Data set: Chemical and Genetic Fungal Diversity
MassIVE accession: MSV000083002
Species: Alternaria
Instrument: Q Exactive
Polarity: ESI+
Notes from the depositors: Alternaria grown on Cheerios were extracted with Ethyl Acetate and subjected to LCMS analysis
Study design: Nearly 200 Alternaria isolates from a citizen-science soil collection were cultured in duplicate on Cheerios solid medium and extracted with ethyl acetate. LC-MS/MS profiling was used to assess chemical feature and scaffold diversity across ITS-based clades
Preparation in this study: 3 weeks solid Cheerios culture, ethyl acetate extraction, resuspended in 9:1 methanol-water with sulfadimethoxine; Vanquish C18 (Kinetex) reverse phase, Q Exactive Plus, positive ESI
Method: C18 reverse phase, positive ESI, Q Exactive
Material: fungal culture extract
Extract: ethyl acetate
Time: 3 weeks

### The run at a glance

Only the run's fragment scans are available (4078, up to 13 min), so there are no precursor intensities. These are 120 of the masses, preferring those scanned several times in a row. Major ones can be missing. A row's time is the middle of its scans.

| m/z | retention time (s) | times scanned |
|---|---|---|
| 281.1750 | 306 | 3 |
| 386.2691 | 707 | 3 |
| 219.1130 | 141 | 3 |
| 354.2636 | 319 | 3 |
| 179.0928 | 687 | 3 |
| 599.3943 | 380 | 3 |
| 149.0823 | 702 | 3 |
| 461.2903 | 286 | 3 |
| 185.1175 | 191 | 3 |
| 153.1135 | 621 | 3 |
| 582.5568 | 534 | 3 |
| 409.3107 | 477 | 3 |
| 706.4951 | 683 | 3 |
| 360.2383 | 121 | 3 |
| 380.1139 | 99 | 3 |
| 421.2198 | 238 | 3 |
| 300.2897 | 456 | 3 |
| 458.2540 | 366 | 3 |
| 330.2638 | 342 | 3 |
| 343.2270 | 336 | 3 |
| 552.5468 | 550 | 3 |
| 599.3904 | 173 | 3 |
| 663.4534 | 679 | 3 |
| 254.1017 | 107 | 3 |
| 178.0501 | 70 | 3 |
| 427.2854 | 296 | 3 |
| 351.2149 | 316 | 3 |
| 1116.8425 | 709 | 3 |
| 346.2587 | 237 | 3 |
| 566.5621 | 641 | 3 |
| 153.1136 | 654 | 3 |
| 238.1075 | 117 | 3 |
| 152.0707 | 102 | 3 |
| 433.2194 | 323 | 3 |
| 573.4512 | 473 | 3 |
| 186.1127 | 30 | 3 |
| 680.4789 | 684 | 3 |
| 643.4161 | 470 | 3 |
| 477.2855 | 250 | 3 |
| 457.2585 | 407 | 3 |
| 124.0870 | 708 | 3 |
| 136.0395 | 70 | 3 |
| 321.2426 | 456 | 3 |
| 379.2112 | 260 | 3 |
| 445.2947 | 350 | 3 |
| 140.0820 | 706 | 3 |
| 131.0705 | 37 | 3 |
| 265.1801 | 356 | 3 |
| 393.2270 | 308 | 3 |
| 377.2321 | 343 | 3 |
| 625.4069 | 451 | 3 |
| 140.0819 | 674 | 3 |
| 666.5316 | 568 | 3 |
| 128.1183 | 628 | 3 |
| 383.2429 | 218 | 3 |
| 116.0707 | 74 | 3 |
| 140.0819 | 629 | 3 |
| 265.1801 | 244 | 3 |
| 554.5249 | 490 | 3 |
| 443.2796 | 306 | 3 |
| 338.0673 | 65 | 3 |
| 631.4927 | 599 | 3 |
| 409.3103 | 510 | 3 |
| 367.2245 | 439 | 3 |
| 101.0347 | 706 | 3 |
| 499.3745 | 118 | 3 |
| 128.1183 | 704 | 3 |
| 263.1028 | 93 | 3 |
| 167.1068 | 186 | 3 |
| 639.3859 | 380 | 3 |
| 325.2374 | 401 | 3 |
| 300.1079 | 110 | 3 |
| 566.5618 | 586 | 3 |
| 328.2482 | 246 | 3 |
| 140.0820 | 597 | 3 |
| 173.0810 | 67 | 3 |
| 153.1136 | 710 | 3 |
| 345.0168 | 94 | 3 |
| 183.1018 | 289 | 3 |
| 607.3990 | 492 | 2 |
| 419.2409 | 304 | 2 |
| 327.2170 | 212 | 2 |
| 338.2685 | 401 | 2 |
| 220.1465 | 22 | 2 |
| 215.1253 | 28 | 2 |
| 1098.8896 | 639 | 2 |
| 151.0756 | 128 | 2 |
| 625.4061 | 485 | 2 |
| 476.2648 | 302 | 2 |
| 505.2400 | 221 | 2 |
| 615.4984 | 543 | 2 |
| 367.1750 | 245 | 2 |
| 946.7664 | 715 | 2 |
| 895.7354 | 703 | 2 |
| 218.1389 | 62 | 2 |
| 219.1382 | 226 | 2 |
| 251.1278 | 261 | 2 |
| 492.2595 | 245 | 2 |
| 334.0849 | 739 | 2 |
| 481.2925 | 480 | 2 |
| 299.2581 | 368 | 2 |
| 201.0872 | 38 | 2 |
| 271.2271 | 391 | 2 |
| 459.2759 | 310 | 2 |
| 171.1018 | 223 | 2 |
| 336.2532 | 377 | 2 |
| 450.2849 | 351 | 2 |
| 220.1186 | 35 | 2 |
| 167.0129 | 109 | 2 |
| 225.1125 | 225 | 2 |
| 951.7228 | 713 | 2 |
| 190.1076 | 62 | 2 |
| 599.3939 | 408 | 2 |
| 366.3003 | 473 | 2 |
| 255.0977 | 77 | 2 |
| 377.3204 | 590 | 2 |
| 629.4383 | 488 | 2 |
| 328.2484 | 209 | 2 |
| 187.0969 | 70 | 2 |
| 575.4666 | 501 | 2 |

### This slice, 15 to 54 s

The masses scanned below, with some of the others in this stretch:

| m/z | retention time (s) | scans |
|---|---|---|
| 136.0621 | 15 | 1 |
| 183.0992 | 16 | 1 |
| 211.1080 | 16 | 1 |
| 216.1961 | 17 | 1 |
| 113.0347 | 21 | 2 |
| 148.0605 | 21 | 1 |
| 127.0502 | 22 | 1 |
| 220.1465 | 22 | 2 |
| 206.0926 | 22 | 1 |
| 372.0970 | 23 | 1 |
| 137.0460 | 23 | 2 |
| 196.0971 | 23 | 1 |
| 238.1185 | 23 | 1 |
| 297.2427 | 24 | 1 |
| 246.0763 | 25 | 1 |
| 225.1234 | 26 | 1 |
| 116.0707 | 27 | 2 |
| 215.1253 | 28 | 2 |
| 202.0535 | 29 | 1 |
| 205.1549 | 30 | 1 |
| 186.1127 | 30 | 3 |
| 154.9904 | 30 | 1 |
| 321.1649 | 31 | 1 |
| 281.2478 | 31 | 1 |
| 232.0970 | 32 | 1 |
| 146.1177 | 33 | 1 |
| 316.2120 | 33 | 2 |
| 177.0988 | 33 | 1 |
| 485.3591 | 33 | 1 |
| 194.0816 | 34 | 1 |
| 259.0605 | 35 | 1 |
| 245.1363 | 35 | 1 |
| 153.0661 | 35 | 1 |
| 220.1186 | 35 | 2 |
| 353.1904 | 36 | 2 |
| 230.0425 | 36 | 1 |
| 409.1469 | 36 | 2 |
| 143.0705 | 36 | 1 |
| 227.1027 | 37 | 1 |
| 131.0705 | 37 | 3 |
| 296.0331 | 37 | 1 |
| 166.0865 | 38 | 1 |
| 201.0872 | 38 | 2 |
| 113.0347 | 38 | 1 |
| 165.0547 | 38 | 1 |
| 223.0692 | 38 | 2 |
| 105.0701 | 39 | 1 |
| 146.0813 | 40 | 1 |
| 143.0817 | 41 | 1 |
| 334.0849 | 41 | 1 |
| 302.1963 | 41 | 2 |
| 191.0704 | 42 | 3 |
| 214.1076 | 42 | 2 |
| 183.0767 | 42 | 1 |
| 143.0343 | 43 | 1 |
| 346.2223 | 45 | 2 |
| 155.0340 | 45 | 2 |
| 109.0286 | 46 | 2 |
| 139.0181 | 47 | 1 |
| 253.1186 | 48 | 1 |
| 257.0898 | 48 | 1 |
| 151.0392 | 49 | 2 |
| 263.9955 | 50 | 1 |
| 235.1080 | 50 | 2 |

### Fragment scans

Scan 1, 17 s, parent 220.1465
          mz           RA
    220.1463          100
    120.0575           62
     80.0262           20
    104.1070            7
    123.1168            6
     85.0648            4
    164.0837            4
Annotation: Likely formula C11H22ClNO ([M+H]+, ion C11H23ClNO+). Likely class: Piperidines.
Assigned peaks:
220.1463 C11H23ClNO+ (precursor)
164.0837 C7H15ClNO+ (C4H8 lost)
123.1168 C9H15+
120.0575 C5H11ClN+ (C6H12O lost)
104.1070 C5H14NO+ (C6H9Cl lost)
85.0648 C5H9O+ (C6H14ClN lost)
80.0262 C2H7ClN+ (C9H16O lost)
Chance of each structure for C11H22ClNO [M+H]+:
CC1(C)CC(O)CC(C)(C)N1CCCl (in silico): 0.18
not listed: 0.82

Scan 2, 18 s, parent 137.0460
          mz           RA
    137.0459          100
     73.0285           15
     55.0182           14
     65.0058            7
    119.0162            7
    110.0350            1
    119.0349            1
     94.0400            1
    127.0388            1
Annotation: Likely formula C5H4N4O ([M+H]+, ion C5H5N4O+).

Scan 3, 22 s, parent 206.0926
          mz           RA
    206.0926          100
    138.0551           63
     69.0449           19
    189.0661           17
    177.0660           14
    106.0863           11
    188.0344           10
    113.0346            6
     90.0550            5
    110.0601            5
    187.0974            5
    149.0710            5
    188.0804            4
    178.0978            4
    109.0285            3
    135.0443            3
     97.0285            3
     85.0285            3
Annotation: Likely formula C10H11N3O2 ([M+H]+, ion C10H12N3O2+).
Assigned peaks:
206.0926 C10H12N3O2+ (precursor)
189.0661 C10H9N2O2+ (NH3 lost)
178.0978 C9H12N3O+ (CO lost)
177.0660 C9H9N2O2+ (CH3N lost)
149.0710 C8H9N2O+ (C2H3NO lost)
138.0551 C7H8NO2+ (C3H4N2 lost)
135.0443 C8H7O2+ (C2H5N3 lost)
113.0346 C4H5N2O2+ (C6H7N lost)
110.0601 C6H8NO+ (C4H4N2O lost)
109.0285 C6H5O2+ (C4H7N3 lost)
97.0285 C5H5O2+ (C5H7N3 lost)
90.0550 C3H8NO2+ (C7H4N2 lost)
85.0285 C4H5O2+ (C6H7N3 lost)
69.0449 C3H5N2+ (C7H7NO2 lost)

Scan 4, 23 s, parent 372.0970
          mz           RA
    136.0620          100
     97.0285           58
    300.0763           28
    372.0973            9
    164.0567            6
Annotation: Likely formula C13H17N5O6S ([M+H]+, ion C13H18N5O6S+). Likely class: 5'-deoxyribonucleosides.
Assigned peaks:
372.0973 C13H18N5O6S+ (precursor)
300.0763 C10H14N5O4S+ (C3H4O2 lost)
164.0567 C6H6N5O+
136.0620 C5H6N5+
97.0285 C5H5O2+
Chance of each structure for C13H17N5O6S [M+H]+:
Nc1ncnc2c1ncn2C1OC(CS(=O)CCC(=O)O)C(O)C1O (in silico): 0.12
not listed: 0.88

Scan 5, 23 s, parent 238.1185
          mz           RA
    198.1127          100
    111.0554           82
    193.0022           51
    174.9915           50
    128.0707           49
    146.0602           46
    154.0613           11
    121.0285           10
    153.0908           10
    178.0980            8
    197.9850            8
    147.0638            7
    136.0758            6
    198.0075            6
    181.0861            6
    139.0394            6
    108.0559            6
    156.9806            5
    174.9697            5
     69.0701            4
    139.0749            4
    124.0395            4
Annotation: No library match. No formula scored well. Low-mass fragments fit 154.0613 C6H8N3O2+, 139.0394 C7H7O3+, 136.0758 C8H10NO+, 128.0707 C6H10NO2+, 111.0554 C5H7N2O+, 108.0559 C5H6N3+.

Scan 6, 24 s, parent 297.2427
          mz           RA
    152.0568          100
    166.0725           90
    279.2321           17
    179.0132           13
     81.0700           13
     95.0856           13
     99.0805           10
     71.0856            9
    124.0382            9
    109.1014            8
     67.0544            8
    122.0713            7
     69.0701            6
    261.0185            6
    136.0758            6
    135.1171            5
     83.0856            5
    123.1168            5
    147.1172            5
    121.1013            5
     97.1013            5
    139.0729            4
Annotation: The ion is C18H33O3+. Some main peaks are unassigned, so the spectrum may be mixed.

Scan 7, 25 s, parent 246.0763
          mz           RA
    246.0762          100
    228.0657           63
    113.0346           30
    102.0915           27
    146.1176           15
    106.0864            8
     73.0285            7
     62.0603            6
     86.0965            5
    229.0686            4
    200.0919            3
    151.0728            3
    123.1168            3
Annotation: Tentative composition C13H12NO4+.

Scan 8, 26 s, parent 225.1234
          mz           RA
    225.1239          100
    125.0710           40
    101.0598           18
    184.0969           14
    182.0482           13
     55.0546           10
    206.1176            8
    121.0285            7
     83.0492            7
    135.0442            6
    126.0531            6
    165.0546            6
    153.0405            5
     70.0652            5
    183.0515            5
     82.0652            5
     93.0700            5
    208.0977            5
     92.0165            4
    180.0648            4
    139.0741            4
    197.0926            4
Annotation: The ion is C11H17N2O3+.
Assigned peaks:
225.1239 C11H17N2O3+ (precursor)
208.0977 C11H14NO3+ (NH3 lost)
197.0926 C9H13N2O3+ (C2H4 lost)
184.0969 C9H14NO3+ (C2H3N lost)
180.0648 C9H10NO3+ (C2H7N lost)
165.0546 C9H9O3+ (C2H8N2 lost)
135.0442 C8H7O2+ (C3H10N2O lost)
125.0710 C6H9N2O+ (C5H8O2 lost)
121.0285 C7H5O2+ (C4H12N2O lost)
101.0598 C5H9O2+ (C6H8N2O lost)
93.0700 C7H9+ (C4H8N2O3 lost)
83.0492 C5H7O+ (C6H10N2O2 lost)
82.0652 C5H8N+ (C6H9NO3 lost)
70.0652 C4H8N+ (C7H9NO3 lost)
55.0546 C4H7+ (C7H10N2O3 lost)

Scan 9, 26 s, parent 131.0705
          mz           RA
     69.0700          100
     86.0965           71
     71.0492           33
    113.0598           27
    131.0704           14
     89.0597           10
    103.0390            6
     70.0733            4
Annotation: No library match. No formula scored well. Neutral losses: H2O to 113.0598, C2H2O to 89.0597, C2H4O2 to 71.0492. Low-mass fragments fit 113.0598 C6H9O2+, 103.0390 C4H7O3+, 89.0597 C4H9O2+, 71.0492 C4H7O+, 69.0700 C5H9+.

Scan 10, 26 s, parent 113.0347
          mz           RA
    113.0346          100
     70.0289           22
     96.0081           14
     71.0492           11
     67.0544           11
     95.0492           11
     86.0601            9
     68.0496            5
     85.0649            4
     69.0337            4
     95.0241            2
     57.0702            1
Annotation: [M+H]+ of C4H4N2O2, probably Uracil, O=c1cc[nH]c(=O)[nH]1.

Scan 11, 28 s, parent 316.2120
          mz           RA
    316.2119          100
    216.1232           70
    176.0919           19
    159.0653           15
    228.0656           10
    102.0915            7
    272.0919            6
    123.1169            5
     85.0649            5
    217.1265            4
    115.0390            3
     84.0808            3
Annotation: [M+H]+ of C16H29NO5; best candidate, uncertain: COC(=O)CCC(=O)OCCN1C(C)(C)CC(O)CC1(C)C.
Assigned peaks:
316.2119 C16H30NO5+ (precursor)
216.1232 C10H18NO4+ (C6H12O lost)
176.0919 C7H14NO4+ (C9H16O lost)
159.0653 C7H11O4+ (C9H19NO lost)
123.1169 C9H15+ (C7H15NO5 lost)
115.0390 C5H7O3+
102.0915 C5H12NO+
85.0649 C5H9O+
84.0808 C5H10N+
Chance of each structure for C16H29NO5 [M+H]+:
COC(=O)CCC(=O)OCCN1C(C)(C)CC(O)CC1(C)C: 0.63
C=C(CC(=O)OC)OOCCN1C(C)(C)CC(O)CC1(C)C: 0.06
COC(=O)CCC(=O)OCCN1C(C)(C)CCC(O)C1(C)C: 0.03
not listed: 0.28

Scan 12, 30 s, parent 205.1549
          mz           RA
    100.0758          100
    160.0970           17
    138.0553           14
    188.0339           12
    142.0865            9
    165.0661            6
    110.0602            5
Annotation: The ion is C9H21N2O3+.
Assigned peaks:
160.0970 C7H14NO3+ (C2H7N lost)
142.0865 C7H12NO2+
110.0602 C6H8NO+
100.0758 C5H10NO+ (C4H11NO2 lost)

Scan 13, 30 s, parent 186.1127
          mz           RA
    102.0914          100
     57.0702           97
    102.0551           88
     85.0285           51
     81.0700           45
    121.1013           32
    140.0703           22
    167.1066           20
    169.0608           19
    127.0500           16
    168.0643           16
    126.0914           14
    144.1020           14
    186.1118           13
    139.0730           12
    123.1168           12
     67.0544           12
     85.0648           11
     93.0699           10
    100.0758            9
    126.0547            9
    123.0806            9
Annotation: Likely formula C9H15NO3 ([M+H]+, ion C9H16NO3+).
Assigned peaks:
186.1118 C9H16NO3+ (precursor)
144.1020 C7H14NO2+ (C2H2O lost)
140.0703 C7H10NO2+ (C2H6O lost)
126.0914 C7H12NO+ (C2H4O2 lost)
126.0547 C6H8NO2+ (C3H8O lost)
123.0806 C8H11O+ (CH5NO2 lost)
102.0914 C5H12NO+ (C4H4O2 lost)
102.0551 C4H8NO2+ (C5H8O lost)
100.0758 C5H10NO+ (C4H6O2 lost)
93.0699 C7H9+ (C2H7NO3 lost)
85.0648 C5H9O+ (C4H7NO2 lost)
85.0285 C4H5O2+ (C5H11NO lost)
81.0700 C6H9+ (C3H7NO3 lost)
67.0544 C5H7+ (C4H9NO3 lost)
57.0702 C4H9+ (C5H7NO3 lost)
Chance of each structure for C9H15NO3 [M+H]+:
CC(=O)CC(=O)NC(=O)CC(C)C (in silico): 0.07
2-methyl-N-(3-oxobutanoyl)butanamide, CCC(C)C(=O)NC(=O)CC(C)=O: 0.06
N-(3-oxobutanoyl)pentanamide, CCCCC(=O)NC(=O)CC(C)=O: 0.04
not listed: 0.83

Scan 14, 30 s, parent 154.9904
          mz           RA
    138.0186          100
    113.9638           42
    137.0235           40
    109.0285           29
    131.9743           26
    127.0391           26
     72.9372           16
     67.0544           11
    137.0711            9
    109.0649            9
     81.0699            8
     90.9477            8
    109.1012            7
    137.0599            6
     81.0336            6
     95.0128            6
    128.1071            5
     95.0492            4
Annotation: Probably not a sample metabolite as such: iron adduct ion, FeC4H7N2O+.

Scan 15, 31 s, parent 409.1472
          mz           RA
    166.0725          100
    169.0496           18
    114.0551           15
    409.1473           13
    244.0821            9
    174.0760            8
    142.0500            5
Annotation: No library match. Candidate ion formulas, none certain: C16H21N6O7+ 0.55. Top candidate: [M+H]+ of C16H20N6O7. If C16H21N6O7+: assigned product ions: 174.0760 C7H12NO4+, 169.0496 C8H9O4+, 166.0725 C6H8N5O+, 142.0500 C6H8NO3+, 114.0551 C5H8NO2+.

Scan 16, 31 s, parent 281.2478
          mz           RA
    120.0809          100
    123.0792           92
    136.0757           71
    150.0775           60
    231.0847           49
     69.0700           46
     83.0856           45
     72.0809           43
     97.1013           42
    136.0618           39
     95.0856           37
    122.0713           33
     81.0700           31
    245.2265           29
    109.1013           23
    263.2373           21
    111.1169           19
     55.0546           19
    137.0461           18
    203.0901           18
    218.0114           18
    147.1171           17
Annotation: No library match. No formula scored well. Neutral losses: H2O to 263.2373, 2 H2O to 245.2265. Low-mass fragments fit 111.1169 C8H15+, 109.1013 C8H13+, 97.1013 C7H13+, 95.0856 C7H11+, 83.0856 C6H11+, 81.0700 C6H9+, 72.0809 C4H10N+, 69.0700 C5H9+, 55.0546 C4H7+.

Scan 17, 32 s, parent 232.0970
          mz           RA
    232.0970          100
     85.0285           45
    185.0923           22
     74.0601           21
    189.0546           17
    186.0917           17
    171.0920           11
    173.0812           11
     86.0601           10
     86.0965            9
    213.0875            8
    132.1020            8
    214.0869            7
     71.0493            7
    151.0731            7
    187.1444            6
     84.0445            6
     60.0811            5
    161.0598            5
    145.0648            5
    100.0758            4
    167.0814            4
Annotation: Tentative composition C13H14NO3+.
Assigned peaks:
232.0970 C13H14NO3+ (precursor)
214.0869 C13H12NO2+ (H2O lost)
189.0546 C11H9O3+ (C2H5N lost)
186.0917 C12H12NO+ (CH2O2 lost)
161.0598 C10H9O2+ (C3H5NO lost)
145.0648 C10H9O+ (C3H5NO2 lost)
100.0758 C5H10NO+ (C8H4O2 lost)
86.0601 C4H8NO+ (C9H6O2 lost)
85.0285 C4H5O2+ (C9H9NO lost)
84.0445 C4H6NO+ (C9H8O2 lost)
74.0601 C3H8NO+ (C10H6O2 lost)
71.0493 C4H7O+ (C9H7NO2 lost)

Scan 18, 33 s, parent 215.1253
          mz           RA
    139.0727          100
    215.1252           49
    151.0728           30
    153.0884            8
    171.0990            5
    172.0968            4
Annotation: [M+H]+ of C7H14N6O2; a weak lead is 2-N,4-N-bis(methoxymethyl)-1,3,5-triazine-2,4,6-triamine, COCNc1nc(N)nc(NCOC)n1 or something close to it.

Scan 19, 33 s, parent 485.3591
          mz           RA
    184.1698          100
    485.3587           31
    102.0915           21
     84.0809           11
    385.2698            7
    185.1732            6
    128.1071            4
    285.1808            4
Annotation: Tentative composition C26H49N2O6+.
Assigned peaks:
485.3587 C26H49N2O6+ (precursor)
385.2698 C20H37N2O5+ (C6H12O lost)
285.1808 C14H25N2O4+
184.1698 C11H22NO+
128.1071 C7H14NO+
102.0915 C5H12NO+
84.0809 C5H10N+
Chance of each structure for C26H48N2O6 [M+H]+:
CC1(C)CC(O)CC(C)(C)N1CCOC(=O)CCC(=O)OCCN1C(C)(C)CC(O)CC1(C)C (in silico): 0.16
not listed: 0.84

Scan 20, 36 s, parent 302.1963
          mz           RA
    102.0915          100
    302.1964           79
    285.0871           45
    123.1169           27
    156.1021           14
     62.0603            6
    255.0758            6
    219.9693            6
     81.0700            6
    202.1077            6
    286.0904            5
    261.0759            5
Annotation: [M+H]+ of C15H27NO5; best candidate, uncertain: CC1(C)CC(OC(=O)CCC(=O)O)CC(C)(C)N1CCO.
Assigned peaks:
302.1964 C15H28NO5+ (precursor)
202.1077 C9H16NO4+ (C6H12O lost)
156.1021 C8H14NO2+ (C7H14O3 lost)
123.1169 C9H15+ (C6H13NO5 lost)
102.0915 C5H12NO+
81.0700 C6H9+
62.0603 C2H8NO+
Chance of each structure for C15H27NO5 [M+H]+:
CC1(C)CC(OC(=O)CCC(=O)O)CC(C)(C)N1CCO: 0.60
CC1(C)CC(O)CC(C)(C)N1CCOC(=O)CCC(=O)O: 0.05
CCON1C(C)(C)CC(OC(=O)CCC(=O)O)CC1(C)C: 0.04
CC(O)N1C(C)(C)CC(OC(=O)CCC(=O)O)CC1(C)C: 0.03
not listed: 0.28

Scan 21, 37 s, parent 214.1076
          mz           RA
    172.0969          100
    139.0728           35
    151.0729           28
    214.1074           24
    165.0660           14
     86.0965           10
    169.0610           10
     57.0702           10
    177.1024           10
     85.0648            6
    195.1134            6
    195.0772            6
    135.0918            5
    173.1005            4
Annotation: Likely formula C10H15NO4 ([M+H]+, ion C10H16NO4+).
Assigned peaks:
214.1074 C10H16NO4+ (precursor)
172.0969 C8H14NO3+ (C2H2O lost)
86.0965 C5H12N+ (C5H4O4 lost)
85.0648 C5H9O+ (C5H7NO3 lost)
57.0702 C4H9+ (C6H7NO4 lost)

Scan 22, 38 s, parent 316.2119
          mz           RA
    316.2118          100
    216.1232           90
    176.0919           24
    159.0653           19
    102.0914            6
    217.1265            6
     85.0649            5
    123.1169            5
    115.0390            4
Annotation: [M+H]+ of C16H29NO5; best candidate, uncertain: COC(=O)CCC(=O)OCCN1C(C)(C)CC(O)CC1(C)C.
Assigned peaks:
316.2118 C16H30NO5+ (precursor)
216.1232 C10H18NO4+ (C6H12O lost)
176.0919 C7H14NO4+ (C9H16O lost)
159.0653 C7H11O4+ (C9H19NO lost)
123.1169 C9H15+ (C7H15NO5 lost)
115.0390 C5H7O3+
102.0914 C5H12NO+
85.0649 C5H9O+
Chance of each structure for C16H29NO5 [M+H]+:
COC(=O)CCC(=O)OCCN1C(C)(C)CC(O)CC1(C)C: 0.66
C=C(CC(=O)OC)OOCCN1C(C)(C)CC(O)CC1(C)C: 0.06
COC(=O)CCC(=O)OCCN1C(C)(C)CCC(O)C1(C)C: 0.03
not listed: 0.25

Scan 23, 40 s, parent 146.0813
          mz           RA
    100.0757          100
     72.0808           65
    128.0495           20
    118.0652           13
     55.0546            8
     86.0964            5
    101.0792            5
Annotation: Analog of Gly-Val (CC(C)C(NC(=O)CN)C(=O)O); mass difference -29.0265, -CH3N. 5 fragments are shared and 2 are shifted. That gives C6H11NO3 ([M+H]+). The formula is firmer than the structure.
Assigned peaks:
100.0757 C5H10NO+ (CH2O2 lost)
72.0808 C4H10N+ (C2H2O3 lost)
55.0546 C4H7+ (C2H5NO3 lost)

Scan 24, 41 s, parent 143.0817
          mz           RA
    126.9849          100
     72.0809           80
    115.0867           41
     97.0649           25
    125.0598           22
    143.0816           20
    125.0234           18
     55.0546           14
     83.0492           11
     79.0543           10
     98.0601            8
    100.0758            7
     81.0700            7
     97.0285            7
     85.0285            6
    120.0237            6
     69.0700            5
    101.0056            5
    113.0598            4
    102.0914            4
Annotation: Likely formula C6H10N2O2 ([M+H]+, ion C6H11N2O2+).

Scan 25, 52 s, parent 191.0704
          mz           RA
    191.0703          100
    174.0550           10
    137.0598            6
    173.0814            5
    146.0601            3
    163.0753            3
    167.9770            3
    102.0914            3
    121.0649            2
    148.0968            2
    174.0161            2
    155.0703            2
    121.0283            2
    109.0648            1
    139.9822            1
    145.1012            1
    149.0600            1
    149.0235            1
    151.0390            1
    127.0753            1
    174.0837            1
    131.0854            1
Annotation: Tentative composition C11H11O3+.

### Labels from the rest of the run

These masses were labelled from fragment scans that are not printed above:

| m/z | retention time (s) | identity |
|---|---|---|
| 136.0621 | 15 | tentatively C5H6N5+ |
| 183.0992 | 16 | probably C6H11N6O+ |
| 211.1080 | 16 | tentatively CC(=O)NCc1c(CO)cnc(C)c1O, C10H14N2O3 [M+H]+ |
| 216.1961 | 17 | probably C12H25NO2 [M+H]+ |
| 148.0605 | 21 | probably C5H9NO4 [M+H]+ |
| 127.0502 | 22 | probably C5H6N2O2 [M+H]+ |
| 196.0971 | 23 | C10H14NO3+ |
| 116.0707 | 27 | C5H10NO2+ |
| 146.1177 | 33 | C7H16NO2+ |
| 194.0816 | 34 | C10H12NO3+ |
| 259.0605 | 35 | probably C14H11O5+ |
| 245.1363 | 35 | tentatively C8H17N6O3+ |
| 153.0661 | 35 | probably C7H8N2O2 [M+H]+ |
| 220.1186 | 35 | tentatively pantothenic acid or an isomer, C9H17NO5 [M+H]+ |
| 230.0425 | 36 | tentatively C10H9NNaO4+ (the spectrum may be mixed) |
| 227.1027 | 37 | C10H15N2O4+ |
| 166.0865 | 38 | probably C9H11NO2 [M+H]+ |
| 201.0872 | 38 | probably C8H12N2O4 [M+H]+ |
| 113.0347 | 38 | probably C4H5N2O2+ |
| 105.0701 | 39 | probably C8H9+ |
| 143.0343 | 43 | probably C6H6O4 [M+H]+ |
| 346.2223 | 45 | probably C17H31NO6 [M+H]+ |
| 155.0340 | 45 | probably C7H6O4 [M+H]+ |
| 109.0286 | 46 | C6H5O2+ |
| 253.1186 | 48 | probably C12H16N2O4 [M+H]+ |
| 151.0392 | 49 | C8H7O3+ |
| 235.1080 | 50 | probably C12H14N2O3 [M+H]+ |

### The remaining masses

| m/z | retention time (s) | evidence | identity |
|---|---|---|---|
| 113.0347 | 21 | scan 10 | likely Uracil, C4H4N2O2 [M+H]+ |
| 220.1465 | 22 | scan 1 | probably C11H22ClNO [M+H]+ |
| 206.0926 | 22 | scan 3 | probably C10H11N3O2 [M+H]+ |
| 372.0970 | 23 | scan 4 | probably C13H17N5O6S [M+H]+ |
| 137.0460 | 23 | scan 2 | probably C5H4N4O [M+H]+ |
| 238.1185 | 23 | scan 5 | not assigned |
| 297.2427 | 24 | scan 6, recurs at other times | probably C18H33O3+ (the spectrum may be mixed) (perhaps background, or a peak's tail) |
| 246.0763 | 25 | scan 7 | tentatively C13H12NO4+ |
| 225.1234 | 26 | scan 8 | C11H17N2O3+ |
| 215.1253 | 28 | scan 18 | tentatively 2-N,4-N-bis(methoxymethyl)-1,3,5-triazine-2,4,6-triamine or an isomer, C7H14N6O2 [M+H]+, usually a lab contaminant |
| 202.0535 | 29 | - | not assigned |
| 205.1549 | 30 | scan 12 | C9H21N2O3+ |
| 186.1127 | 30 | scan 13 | probably C9H15NO3 [M+H]+ |
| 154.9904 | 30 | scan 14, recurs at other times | probably an iron adduct ion (perhaps background, or a peak's tail) |
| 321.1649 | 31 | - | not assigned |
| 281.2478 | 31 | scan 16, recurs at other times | not assigned (perhaps background, or a peak's tail) |
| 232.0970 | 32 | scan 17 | tentatively C13H14NO3+ |
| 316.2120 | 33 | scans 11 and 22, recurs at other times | tentatively COC(=O)CCC(=O)OCCN1C(C)(C)CC(O)CC1(C)C, C16H29NO5 [M+H]+, usually a lab contaminant (perhaps background, or a peak's tail) |
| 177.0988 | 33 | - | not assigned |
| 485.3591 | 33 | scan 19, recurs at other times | tentatively C26H49N2O6+ (perhaps background, or a peak's tail) |
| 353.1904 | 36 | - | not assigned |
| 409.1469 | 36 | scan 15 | not assigned |
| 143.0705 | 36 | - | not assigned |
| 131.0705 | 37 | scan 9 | not assigned |
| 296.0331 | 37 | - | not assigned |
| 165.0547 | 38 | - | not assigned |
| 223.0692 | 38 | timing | probably [M+Na]+ of the molecule that gives 201.0872 (C8H12N2O4) |
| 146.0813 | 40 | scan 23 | probably C6H11NO3 [M+H]+ |
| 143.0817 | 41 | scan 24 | probably C6H10N2O2 [M+H]+ |
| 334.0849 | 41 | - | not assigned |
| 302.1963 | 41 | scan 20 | tentatively CC1(C)CC(OC(=O)CCC(=O)O)CC(C)(C)N1CCO, C15H27NO5 [M+H]+, usually a lab contaminant |
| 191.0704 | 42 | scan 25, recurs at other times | tentatively C11H11O3+ (perhaps background, or a peak's tail) |
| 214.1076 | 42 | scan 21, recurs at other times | probably C10H15NO4 [M+H]+ (perhaps background, or a peak's tail) |
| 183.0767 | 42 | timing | probably [M+H-H2O]+ of the molecule that gives 201.0872 (C8H12N2O4) |
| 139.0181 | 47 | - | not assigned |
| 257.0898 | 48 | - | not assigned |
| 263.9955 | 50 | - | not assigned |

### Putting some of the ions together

- At 38 s, 3 masses probably come from one molecule, C8H12N2O4: 201.0872 [M+H]+, 223.0692 [M+Na]+ and 183.0767 [M+H-H2O]+.